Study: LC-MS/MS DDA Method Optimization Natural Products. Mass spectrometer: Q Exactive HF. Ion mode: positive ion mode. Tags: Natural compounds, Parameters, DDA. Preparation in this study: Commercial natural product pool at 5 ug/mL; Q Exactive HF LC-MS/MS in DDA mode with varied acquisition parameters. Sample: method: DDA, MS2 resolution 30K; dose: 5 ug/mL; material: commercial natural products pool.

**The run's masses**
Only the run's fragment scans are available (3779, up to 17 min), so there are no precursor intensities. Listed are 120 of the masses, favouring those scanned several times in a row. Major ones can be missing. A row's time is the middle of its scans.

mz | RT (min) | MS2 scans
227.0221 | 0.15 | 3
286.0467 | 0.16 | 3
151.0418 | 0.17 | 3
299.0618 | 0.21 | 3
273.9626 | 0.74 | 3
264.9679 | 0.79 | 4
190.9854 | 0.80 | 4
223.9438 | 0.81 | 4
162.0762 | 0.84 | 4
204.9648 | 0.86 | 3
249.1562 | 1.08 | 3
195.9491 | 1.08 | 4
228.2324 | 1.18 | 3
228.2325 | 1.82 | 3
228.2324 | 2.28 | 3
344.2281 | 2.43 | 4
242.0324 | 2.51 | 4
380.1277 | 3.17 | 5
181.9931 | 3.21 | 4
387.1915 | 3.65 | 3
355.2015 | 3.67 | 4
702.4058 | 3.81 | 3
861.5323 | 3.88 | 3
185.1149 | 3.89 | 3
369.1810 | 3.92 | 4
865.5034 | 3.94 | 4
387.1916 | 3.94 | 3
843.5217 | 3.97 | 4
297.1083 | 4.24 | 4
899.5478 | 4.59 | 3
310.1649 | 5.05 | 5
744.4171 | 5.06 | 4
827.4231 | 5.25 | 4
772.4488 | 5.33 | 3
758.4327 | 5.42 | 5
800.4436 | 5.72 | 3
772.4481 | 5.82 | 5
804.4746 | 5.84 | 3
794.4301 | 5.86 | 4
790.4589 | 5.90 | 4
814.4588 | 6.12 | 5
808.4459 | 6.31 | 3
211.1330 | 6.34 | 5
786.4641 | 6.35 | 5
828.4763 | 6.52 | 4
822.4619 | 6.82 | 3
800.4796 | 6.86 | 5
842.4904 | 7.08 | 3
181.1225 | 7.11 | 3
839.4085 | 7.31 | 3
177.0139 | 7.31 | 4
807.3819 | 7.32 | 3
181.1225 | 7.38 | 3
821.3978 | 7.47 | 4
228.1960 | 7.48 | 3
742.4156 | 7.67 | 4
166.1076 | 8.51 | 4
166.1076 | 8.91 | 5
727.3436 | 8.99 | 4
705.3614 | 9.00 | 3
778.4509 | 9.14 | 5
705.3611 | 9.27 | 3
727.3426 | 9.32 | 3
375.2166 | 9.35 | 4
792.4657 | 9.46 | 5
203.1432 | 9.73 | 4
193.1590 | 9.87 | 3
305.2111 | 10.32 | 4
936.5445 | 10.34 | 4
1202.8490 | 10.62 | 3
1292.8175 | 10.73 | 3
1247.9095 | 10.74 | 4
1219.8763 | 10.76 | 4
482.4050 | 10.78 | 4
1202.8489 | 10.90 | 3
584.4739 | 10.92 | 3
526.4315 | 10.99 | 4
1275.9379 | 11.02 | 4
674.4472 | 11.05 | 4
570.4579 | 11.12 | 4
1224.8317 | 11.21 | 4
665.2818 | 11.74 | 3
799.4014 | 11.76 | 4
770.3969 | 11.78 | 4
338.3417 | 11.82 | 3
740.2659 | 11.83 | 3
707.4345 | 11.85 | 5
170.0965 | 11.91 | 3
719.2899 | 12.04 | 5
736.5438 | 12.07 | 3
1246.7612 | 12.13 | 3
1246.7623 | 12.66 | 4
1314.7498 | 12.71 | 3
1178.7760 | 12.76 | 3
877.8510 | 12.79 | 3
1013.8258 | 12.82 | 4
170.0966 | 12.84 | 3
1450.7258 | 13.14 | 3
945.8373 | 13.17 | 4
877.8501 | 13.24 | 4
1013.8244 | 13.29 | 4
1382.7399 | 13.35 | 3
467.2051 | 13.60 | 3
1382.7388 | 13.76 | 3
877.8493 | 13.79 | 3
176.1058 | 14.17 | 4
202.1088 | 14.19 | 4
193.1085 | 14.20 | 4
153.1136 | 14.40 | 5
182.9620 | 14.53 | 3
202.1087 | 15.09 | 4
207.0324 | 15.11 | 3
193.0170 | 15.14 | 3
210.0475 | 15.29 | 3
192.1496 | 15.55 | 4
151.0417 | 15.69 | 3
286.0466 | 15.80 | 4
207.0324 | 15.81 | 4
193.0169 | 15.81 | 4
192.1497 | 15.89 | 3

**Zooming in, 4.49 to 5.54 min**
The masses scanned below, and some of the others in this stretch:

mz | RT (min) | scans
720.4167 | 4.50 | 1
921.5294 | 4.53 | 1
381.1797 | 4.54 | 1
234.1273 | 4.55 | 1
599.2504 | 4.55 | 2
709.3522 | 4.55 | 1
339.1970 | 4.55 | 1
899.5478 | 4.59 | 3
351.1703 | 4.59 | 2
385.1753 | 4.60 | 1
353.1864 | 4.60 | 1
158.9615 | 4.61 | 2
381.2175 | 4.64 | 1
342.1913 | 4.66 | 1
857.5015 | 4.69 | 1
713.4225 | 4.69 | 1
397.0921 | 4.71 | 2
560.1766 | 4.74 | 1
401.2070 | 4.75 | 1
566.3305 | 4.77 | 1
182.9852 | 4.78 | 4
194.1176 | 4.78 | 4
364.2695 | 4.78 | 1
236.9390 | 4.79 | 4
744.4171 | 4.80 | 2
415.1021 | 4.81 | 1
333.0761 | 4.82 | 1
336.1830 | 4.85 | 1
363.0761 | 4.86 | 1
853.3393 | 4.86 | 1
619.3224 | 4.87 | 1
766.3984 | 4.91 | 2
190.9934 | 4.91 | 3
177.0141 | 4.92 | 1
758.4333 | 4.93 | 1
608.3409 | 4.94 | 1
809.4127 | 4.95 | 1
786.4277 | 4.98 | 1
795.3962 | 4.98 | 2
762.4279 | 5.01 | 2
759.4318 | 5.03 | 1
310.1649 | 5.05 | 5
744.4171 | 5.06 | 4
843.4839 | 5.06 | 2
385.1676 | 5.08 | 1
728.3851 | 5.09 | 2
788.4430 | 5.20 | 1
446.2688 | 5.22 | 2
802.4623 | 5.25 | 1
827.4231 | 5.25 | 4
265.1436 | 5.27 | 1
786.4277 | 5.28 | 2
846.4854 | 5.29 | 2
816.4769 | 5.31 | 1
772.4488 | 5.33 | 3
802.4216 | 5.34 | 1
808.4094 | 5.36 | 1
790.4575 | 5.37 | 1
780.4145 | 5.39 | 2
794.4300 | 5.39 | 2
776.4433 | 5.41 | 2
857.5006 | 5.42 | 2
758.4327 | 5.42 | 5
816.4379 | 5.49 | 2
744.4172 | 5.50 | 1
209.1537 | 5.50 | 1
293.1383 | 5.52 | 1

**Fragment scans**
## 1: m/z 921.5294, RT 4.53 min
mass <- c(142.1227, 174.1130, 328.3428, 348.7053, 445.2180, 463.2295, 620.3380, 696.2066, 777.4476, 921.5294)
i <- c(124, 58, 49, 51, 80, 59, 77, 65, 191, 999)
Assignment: [M+Na]+ of C46H78N2O15; best candidate, uncertain: Spiramycin III, CCC(=O)OC1CC(=O)OC(C)CC=CC=CC(OC2CCC(N(C)C)C(C)O2)C(C)CC(CC=O)C(OC2OC(C)C(OC3CC(C)(O)C(O)C(C)O3)C(N(C)C)C2O)C1OC. Class: Organooxygen compounds.
Peak formulas, by exact mass:
- 921.5294: C46H78N2NaO15+ (precursor)
- 174.1130: C8H16NO3+
- 142.1227: C8H16NO+
Structure candidates for C46H78N2O15 [M+Na]+, most likely first:
- Spiramycin III, CCC(=O)OC1CC(=O)OC(C)CC=CC=CC(OC2CCC(N(C)C)C(C)O2)C(C)CC(CC=O)C(OC2OC(C)C(OC3CC(C)(O)C(O)C(C)O3)C(N(C)C)C2O)C1OC: 58%
- CCC(=O)OC1CC(=O)OC(C)CC=CC=CC(OC2CCC(N(C)C)C(C)O2)C(C)CC(OC=O)C(OC2OC(C)C(OC3CC(C)(O)C(O)C(C)O3)C(N(C)C)C2O)C1CC: 5%
- other: 37%

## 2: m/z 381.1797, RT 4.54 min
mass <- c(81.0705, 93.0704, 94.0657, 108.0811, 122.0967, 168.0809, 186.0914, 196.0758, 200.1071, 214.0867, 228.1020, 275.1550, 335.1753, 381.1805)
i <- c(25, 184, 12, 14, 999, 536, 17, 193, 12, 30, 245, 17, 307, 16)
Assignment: Likely formula C22H24N2O4 ([M+H]+, ion C22H25N2O4+).
Peak formulas, by exact mass:
- 381.1805: C22H25N2O4+ (precursor)
- 335.1753: C21H23N2O2+ (CH2O2 lost)
- 228.1020: C14H14NO2+
- 196.0758: C13H10NO+
- 168.0809: C12H10N+
- 122.0967: C8H12N+
- 93.0704: C7H9+

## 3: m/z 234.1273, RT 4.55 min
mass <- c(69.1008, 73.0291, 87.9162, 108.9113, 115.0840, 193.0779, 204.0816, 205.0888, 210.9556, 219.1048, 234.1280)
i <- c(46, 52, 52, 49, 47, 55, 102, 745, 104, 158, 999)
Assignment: Tentative formulas, best first: C17H16N+, score 0.77. If right, neutral C17H15N, [M+H]+. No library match.

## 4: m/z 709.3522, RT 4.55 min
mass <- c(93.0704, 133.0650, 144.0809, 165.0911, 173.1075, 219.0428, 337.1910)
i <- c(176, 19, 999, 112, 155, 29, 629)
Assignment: Fragments with one fitting formula: 173.1075 C11H13N2+, 144.0809 C10H10N+, 93.0704 C7H9+. Formula: undetermined. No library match.

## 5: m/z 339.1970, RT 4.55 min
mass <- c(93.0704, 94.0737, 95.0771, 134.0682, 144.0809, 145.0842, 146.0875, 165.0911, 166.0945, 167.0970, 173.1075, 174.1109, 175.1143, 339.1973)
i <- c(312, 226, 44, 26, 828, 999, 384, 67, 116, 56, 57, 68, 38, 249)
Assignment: Fragments with one fitting formula: 93.0704 C7H9+. Formula: undetermined. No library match.

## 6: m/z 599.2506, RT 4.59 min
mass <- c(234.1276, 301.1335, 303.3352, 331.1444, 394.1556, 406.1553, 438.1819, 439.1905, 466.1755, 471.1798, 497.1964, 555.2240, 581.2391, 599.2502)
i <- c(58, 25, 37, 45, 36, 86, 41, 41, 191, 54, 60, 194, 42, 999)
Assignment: Tentative formulas, best first: C33H35N4O7+, score 0.36. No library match.

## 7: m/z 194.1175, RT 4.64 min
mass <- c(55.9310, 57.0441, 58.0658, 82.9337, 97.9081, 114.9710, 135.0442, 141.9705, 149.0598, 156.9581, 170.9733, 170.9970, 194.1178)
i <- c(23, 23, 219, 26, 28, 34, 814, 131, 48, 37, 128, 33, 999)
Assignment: Likely formula C11H15NO2 ([M+H]+, ion C11H16NO2+). This scan alone may not settle the call.
Peak formulas, by exact mass:
- 194.1178: C11H16NO2+ (precursor)
- 149.0598: C9H9O2+ (C2H7N lost)
- 135.0442: C8H7O2+ (C3H9N lost)
- 58.0658: C3H8N+

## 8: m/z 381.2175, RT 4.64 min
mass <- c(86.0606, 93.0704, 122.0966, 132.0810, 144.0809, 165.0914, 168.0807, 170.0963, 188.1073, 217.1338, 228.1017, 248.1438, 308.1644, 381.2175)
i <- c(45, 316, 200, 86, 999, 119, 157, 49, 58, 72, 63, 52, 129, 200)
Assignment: Likely formula C23H28N2O3 ([M+H]+, ion C23H29N2O3+).
Peak formulas, by exact mass:
- 381.2175: C23H29N2O3+ (precursor)
- 308.1644: C20H22NO2+ (C3H7NO lost)
- 248.1438: C18H18N+
- 228.1017: C14H14NO2+
- 217.1338: C13H17N2O+
- 188.1073: C12H14NO+
- 170.0963: C12H12N+
- 168.0807: C12H10N+
- 165.0914: C10H13O2+
- 144.0809: C10H10N+
- 132.0810: C9H10N+
- 122.0966: C8H12N+
- 93.0704: C7H9+
- 86.0606: C4H8NO+

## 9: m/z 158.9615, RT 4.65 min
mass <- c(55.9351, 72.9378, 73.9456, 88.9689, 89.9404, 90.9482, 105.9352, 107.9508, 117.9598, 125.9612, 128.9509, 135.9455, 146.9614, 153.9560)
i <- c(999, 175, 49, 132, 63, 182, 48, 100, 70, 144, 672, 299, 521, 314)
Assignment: Reads as salt cluster ion.

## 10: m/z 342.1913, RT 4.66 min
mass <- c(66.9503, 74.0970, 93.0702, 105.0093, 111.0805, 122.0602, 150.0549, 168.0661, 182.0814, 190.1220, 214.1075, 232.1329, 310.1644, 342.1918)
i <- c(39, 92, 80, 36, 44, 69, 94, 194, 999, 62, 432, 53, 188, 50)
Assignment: Ion formula C17H28NO6+; adduct and structure open.
Peak formulas, by exact mass:
- 342.1918: C17H28NO6+ (precursor)
- 310.1644: C16H24NO5+ (CH4O lost)
- 232.1329: C14H18NO2+
- 214.1075: C10H16NO4+
- 190.1220: C12H16NO+
- 182.0814: C9H12NO3+
- 168.0661: C8H10NO3+
- 150.0549: C8H8NO2+
- 122.0602: C7H8NO+
- 111.0805: C7H11O+
- 93.0702: C7H9+
- 74.0970: C4H12N+

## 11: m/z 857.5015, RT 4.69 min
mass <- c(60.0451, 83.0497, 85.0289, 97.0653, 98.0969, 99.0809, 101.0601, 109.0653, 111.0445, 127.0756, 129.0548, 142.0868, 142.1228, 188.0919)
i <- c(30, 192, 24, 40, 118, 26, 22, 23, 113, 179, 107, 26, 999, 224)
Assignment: Tentative composition C43H73N2O15+. Class: Organooxygen compounds.
Peak formulas, by exact mass:
- 188.0919: C8H14NO4+
- 142.1228: C8H16NO+
- 129.0548: C6H9O3+
- 127.0756: C7H11O2+
- 111.0445: C6H7O2+
- 98.0969: C6H12N+
- 97.0653: C6H9O+
- 83.0497: C5H7O+

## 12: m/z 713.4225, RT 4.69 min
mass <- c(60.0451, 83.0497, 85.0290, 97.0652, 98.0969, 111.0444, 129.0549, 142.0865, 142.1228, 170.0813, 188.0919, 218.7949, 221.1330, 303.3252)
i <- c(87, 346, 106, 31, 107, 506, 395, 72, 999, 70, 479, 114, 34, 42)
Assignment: Tentative composition C36H61N2O12+.
Peak formulas, by exact mass:
- 188.0919: C8H14NO4+
- 170.0813: C8H12NO3+
- 142.1228: C8H16NO+
- 142.0865: C7H12NO2+
- 129.0549: C6H9O3+
- 111.0444: C6H7O2+
- 98.0969: C6H12N+
- 85.0290: C4H5O2+
- 83.0497: C5H7O+
- 60.0451: C2H6NO+

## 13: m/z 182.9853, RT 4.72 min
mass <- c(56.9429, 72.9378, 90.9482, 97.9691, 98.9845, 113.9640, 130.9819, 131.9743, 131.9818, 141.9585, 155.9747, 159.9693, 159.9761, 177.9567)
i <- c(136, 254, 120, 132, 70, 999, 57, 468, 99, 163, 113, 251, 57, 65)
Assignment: Reads as inorganic or metal-containing ion.

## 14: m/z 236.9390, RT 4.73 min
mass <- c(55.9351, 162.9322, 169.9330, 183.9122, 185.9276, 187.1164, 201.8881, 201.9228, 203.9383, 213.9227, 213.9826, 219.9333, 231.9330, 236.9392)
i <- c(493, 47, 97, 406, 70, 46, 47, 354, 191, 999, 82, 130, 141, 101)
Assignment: Reads as inorganic or metal-containing ion.

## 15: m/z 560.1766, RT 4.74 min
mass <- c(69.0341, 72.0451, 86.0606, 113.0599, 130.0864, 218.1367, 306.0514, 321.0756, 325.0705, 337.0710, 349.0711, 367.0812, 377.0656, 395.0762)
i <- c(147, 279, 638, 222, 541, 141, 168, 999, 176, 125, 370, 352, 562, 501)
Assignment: [M+H]+ of C27H29NO12; a weak lead is COc1cccc2c1C(=O)c1c(O)c3c(c(O)c1C2=O)CC(O)(C(=O)C(O)O)CC3OC1CC(N)C(O)C(C)O1 or something close to it. Class: Anthracyclines.
Peak formulas, by exact mass:
- 395.0762: C21H15O8+
- 367.0812: C20H15O7+
- 349.0711: C20H13O6+
- 337.0710: C19H13O6+
- 325.0705: C18H13O6+
- 321.0756: C19H13O5+
- 130.0864: C6H12NO2+
- 113.0599: C6H9O2+
- 86.0606: C4H8NO+
- 72.0451: C3H6NO+
- 69.0341: C4H5O+
Structure candidates for C27H29NO12 [M+H]+, most likely first:
- COc1cccc2c1C(=O)c1c(O)c3c(c(O)c1C2=O)CC(O)(C(=O)C(O)O)CC3OC1CC(N)C(O)C(C)O1: 23%
- COc1cccc2c1C(=O)c1c(O)c3c(c(O)c1C2=O)CC(O)(C(=O)CO)CC3(O)OC1CC(N)C(O)C(C)O1: 4%
- other: 73%

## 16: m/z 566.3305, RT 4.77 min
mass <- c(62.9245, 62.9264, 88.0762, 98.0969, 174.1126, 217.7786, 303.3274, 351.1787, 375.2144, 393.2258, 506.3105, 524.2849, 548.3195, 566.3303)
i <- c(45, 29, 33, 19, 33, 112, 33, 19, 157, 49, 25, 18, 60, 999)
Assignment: Ion formula C28H49NNaO9+; adduct and structure open.
Peak formulas, by exact mass:
- 566.3303: C28H49NNaO9+ (precursor)
- 548.3195: C28H47NNaO8+ (H2O lost)
- 524.2849: C25H43NNaO9+ (C3H6 lost)
- 506.3105: C26H45NNaO7+ (C2H4O2 lost)
- 393.2258: C20H34NaO6+
- 375.2144: C20H32NaO5+
- 351.1787: C17H28NaO6+
- 174.1126: C8H16NO3+
- 98.0969: C6H12N+
- 88.0762: C4H10NO+

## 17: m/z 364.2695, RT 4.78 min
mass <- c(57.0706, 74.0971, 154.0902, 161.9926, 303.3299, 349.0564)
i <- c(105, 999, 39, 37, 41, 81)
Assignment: Ion formula C18H38NO6+; adduct and structure open.
Peak formulas, by exact mass:
- 74.0971: C4H12N+
- 57.0706: C4H9+

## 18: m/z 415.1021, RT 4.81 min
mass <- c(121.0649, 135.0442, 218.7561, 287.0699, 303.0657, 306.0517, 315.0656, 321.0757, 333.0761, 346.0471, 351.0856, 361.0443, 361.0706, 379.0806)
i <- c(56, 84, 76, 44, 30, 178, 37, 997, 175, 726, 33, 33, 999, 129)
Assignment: Ion formula C21H19O9+; adduct and structure open. Class: Naphthacenes.
Peak formulas, by exact mass:
- 379.0806: C21H15O7+ (2 H2O lost)
- 361.0706: C21H13O6+ (3 H2O lost)
- 333.0761: C20H13O5+
- 321.0757: C19H13O5+ (C2H6O4 lost)
- 306.0517: C18H10O5+•
- 287.0699: C19H11O3+
- 135.0442: C8H7O2+
- 121.0649: C8H9O+

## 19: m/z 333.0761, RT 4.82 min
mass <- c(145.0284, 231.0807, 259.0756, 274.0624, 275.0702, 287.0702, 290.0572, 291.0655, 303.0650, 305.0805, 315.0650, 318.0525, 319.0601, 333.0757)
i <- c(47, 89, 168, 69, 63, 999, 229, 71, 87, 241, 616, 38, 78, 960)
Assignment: Ion formula C20H13O5+; adduct and structure open.
Peak formulas, by exact mass:
- 333.0757: C20H13O5+ (precursor)
- 319.0601: C19H11O5+ (CH2 lost)
- 315.0650: C20H11O4+ (H2O lost)
- 305.0805: C19H13O4+ (CO lost)
- 303.0650: C19H11O4+ (CH2O lost)
- 291.0655: C18H11O4+ (C2H2O lost)
- 290.0572: C18H10O4+•
- 287.0702: C19H11O3+ (CH2O2 lost)
- 275.0702: C18H11O3+ (C2H2O2 lost)
- 259.0756: C18H11O2+ (C2H2O3 lost)
- 231.0807: C17H11O+
- 145.0284: C9H5O2+

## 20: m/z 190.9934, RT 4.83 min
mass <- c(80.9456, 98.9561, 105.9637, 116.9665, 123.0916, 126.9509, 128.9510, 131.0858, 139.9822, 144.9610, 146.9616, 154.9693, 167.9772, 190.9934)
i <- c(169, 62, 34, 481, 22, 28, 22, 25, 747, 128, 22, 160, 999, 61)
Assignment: Reads as inorganic or metal-containing ion.

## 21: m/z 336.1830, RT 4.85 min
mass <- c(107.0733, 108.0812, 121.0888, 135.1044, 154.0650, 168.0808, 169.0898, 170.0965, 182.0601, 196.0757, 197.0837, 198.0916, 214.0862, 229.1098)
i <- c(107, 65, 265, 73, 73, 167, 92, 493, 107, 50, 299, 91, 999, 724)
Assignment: Fragments with one fitting formula: 170.0965 C12H12N+, 108.0812 C7H10N+. Formula: undetermined. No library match.

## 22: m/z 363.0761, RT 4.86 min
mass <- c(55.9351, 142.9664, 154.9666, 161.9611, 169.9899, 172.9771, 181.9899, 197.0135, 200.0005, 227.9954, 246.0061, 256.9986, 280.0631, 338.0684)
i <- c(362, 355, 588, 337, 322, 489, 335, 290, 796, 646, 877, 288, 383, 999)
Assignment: Reads as iron adduct ion (FeC16H21NO5+).

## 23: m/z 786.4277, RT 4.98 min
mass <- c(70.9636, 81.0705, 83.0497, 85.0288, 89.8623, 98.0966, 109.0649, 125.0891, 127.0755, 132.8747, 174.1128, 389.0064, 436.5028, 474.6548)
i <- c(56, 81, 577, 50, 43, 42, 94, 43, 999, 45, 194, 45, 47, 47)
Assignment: [M+H]+ of C39H63NO15; a weak lead is Leucomycin A8, COC1C(OC(C)=O)CC(=O)OC(C)CC=CC=CC(O)C(C)CC(CC=O)C1OC1OC(C)C(OC2CC(C)(O)C(OC(C)=O)C(C)O2)C(N(C)C)C1O or something close to it.
Peak formulas, by exact mass:
- 174.1128: C8H16NO3+
- 127.0755: C7H11O2+
- 109.0649: C7H9O+
- 98.0966: C6H12N+
- 85.0288: C4H5O2+
- 83.0497: C5H7O+
- 81.0705: C6H9+
Structure candidates for C39H63NO15 [M+H]+, most likely first:
- Leucomycin A8, COC1C(OC(C)=O)CC(=O)OC(C)CC=CC=CC(O)C(C)CC(CC=O)C1OC1OC(C)C(OC2CC(C)(O)C(OC(C)=O)C(C)O2)C(N(C)C)C1O: 9%
- COC1C(OC(C)=O)CC(=O)OC(C)CC=CC=CC(O)C(C)CC(CC=O)C1OC1OC(C)C(OC2CC(C)(OC(C)=O)C(O)C(C)O2)C(N(C)C)C1O: 5%
- COC1C(OC(C)=O)CC(=O)OC(C)CC=CC=CC(OC(C)=O)C(C)CC(CC=O)C1OC1OC(C)C(OC2CC(C)(O)C(O)C(C)O2)C(N(C)C)C1O: 3%
- COC1C(O)CC(=O)OC(C)CC=CC=CC(OC(C)=O)C(C)CC(CC=O)C1OC1OC(C)C(OC2CC(C)(O)C(OC(C)=O)C(C)O2)C(N(C)C)C1O: 3%
- other: 80%

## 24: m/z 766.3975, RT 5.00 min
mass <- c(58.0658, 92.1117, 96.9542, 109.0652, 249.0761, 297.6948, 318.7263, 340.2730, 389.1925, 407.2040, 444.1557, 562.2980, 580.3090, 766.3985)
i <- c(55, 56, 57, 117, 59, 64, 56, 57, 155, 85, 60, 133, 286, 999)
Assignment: Likely formula C37H61NO14 ([M+Na]+, ion C37H61NNaO14+). Class: Organooxygen compounds.
Peak formulas, by exact mass:
- 766.3985: C37H61NNaO14+ (precursor)
- 580.3090: C28H47NNaO10+
- 562.2980: C28H45NNaO9+
- 407.2040: C20H32NaO7+
- 340.2730: C22H37NaO+•
- 249.0761: C13H13O5+
- 109.0652: C7H9O+
- 58.0658: C3H8N+
Structure candidates for C37H61NO14 [M+Na]+, most likely first:
- Leucomycin A9, COC1C(O)CC(=O)OC(C)CC=CC=CC(O)C(C)CC(CC=O)C1OC1OC(C)C(OC2CC(C)(O)C(OC(C)=O)C(C)O2)C(N(C)C)C1O: 50%
- COC1C(O)CC(=O)OC(C)CC=CC=CC(O)C(C)CC(CC=O)C1OC1OC(C)C(OC2CC(C)(OC(C)=O)C(O)C(C)O2)C(N(C)C)C1O: 7%
- COC1C(OC(C)=O)CC(=O)OC(C)CC=CC=CC(O)C(C)CC(CC=O)C1OC1OC(C)C(OC2CC(C)(O)C(O)C(C)O2)C(N(C)C)C1O: 5%
- other: 38%

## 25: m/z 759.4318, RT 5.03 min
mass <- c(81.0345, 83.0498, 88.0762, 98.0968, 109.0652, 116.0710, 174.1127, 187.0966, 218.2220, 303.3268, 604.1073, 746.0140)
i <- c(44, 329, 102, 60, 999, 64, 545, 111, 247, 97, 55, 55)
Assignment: Fragments with one fitting formula: 174.1127 C8H16NO3+, 116.0710 C5H10NO2+, 109.0652 C7H9O+, 98.0968 C6H12N+, 88.0762 C4H10NO+, 83.0498 C5H7O+. Formula: undetermined. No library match.

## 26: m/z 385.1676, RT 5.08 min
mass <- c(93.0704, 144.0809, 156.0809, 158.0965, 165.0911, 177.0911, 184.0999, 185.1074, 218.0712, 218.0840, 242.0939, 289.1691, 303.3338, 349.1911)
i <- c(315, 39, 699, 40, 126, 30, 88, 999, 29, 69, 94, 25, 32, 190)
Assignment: Tentative composition C22H26ClN2O2+.
Peak formulas, by exact mass:
- 349.1911: C22H25N2O2+ (HCl lost)
- 242.0939: C12H17ClNO2+
- 185.1074: C12H13N2+
- 165.0911: C10H13O2+
- 158.0965: C11H12N+
- 156.0809: C11H10N+
- 93.0704: C7H9+

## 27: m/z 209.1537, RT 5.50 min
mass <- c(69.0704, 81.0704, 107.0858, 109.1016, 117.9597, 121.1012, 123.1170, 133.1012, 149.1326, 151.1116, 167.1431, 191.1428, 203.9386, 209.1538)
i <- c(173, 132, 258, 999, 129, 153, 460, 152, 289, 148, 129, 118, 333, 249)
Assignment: Ion formula C13H21O2+; adduct and structure open.
Peak formulas, by exact mass:
- 209.1538: C13H21O2+ (precursor)
- 191.1428: C13H19O+ (H2O lost)
- 167.1431: C11H19O+ (C2H2O lost)
- 151.1116: C10H15O+ (C3H6O lost)
- 149.1326: C11H17+ (C2H4O2 lost)
- 133.1012: C10H13+ (C3H8O2 lost)
- 123.1170: C9H15+ (C4H6O2 lost)
- 121.1012: C9H13+ (C4H8O2 lost)
- 109.1016: C8H13+
- 107.0858: C8H11+
- 81.0704: C6H9+
- 69.0704: C5H9+

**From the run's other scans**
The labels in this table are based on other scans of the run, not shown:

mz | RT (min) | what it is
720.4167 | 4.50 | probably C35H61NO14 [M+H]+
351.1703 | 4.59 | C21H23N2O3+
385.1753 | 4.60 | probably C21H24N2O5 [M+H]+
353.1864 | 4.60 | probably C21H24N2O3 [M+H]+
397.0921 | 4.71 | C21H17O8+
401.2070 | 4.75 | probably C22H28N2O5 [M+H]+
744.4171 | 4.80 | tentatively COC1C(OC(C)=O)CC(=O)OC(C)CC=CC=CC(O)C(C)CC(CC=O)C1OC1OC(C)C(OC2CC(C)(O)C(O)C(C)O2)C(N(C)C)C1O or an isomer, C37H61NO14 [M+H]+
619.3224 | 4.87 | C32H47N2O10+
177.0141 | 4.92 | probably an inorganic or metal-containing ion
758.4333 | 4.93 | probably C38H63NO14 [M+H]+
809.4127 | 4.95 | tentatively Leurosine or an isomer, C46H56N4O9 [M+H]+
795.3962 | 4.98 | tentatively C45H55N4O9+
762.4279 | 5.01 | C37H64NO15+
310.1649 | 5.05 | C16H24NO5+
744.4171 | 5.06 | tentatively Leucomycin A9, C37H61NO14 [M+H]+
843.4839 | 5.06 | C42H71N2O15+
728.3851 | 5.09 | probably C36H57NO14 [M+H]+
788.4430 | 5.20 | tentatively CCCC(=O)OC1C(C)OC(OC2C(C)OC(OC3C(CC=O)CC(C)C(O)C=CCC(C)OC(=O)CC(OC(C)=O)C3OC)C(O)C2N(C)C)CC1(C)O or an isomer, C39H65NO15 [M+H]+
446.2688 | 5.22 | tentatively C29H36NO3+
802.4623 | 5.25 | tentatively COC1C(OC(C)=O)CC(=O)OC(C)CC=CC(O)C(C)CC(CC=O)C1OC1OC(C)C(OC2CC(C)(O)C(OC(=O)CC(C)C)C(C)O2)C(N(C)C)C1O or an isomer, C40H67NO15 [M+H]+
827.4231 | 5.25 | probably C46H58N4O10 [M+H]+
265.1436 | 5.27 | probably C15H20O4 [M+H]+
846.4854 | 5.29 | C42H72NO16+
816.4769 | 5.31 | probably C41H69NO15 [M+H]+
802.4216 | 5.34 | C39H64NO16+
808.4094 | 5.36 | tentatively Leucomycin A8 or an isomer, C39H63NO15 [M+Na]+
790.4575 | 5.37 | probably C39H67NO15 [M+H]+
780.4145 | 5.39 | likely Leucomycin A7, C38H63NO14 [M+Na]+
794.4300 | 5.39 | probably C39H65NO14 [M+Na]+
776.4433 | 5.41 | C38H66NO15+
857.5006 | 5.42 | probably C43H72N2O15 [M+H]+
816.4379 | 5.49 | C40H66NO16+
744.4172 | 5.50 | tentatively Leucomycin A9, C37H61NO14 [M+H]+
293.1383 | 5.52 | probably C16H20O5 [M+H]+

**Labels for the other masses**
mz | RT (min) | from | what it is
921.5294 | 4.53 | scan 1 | tentatively Spiramycin III, C46H78N2O15 [M+Na]+
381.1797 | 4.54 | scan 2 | probably C22H24N2O4 [M+H]+
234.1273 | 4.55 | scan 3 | unknown
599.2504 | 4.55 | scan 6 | unknown
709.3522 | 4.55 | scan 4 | unknown
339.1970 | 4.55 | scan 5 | unknown
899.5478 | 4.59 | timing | probably [M+H]+ of the molecule that gives 921.5294 (tentatively Spiramycin III)
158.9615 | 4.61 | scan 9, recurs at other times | probably a salt cluster ion (perhaps background, or a peak's tail)
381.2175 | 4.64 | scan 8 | probably C23H28N2O3 [M+H]+
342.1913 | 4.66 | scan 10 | C17H28NO6+
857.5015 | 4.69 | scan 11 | tentatively C43H73N2O15+
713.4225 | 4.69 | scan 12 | tentatively C36H61N2O12+
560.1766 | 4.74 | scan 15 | tentatively COc1cccc2c1C(=O)c1c(O)c3c(c(O)c1C2=O)CC(O)(C(=O)C(O)O)CC3OC1CC(N)C(O)C(C)O1 or an isomer, C27H29NO12 [M+H]+
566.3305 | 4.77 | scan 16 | C28H49NNaO9+
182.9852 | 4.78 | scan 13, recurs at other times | probably an inorganic or metal-containing ion (perhaps background, or a peak's tail)
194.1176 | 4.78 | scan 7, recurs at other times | probably C11H15NO2 [M+H]+ (perhaps background, or a peak's tail)
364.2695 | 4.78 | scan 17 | C18H38NO6+
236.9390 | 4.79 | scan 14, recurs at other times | probably an inorganic or metal-containing ion (perhaps background, or a peak's tail)
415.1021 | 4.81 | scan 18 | C21H19O9+
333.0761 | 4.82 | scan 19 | C20H13O5+
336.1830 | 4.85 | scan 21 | unknown
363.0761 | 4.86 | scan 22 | probably an iron adduct ion
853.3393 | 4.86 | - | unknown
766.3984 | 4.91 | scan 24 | probably C37H61NO14 [M+Na]+
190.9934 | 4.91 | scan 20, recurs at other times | probably an inorganic or metal-containing ion (perhaps background, or a peak's tail)
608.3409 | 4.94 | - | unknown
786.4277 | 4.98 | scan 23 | tentatively Leucomycin A8 or an isomer, C39H63NO15 [M+H]+
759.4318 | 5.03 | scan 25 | unknown
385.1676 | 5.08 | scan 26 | tentatively C22H26ClN2O2+
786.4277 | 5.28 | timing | probably [M+H]+ of the molecule that gives 808.4094 (tentatively Leucomycin A8 or an isomer)
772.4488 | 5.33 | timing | probably [M+H]+ of the molecule that gives 794.4300 (C39H65NO14)
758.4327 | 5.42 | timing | probably [M+H]+ of the molecule that gives 780.4145 (likely Leucomycin A7)
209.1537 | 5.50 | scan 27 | C13H21O2+

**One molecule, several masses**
- At 4.53 min, 2 masses probably come from one molecule, tentatively Spiramycin III (C46H78N2O15): 921.5294 [M+Na]+ and 899.5478 [M+H]+.
- At 5.36 min, 2 masses probably come from one molecule, tentatively Leucomycin A8 or an isomer (C39H63NO15): 808.4094 [M+Na]+ and 786.4277 [M+H]+.
- At 5.39 min, 2 masses probably come from one molecule, likely Leucomycin A7 (C38H63NO14): 780.4145 [M+Na]+ and 758.4327 [M+H]+.
- At 5.39 min, 2 masses probably come from one molecule, C39H65NO14: 794.4300 [M+Na]+ and 772.4488 [M+H]+.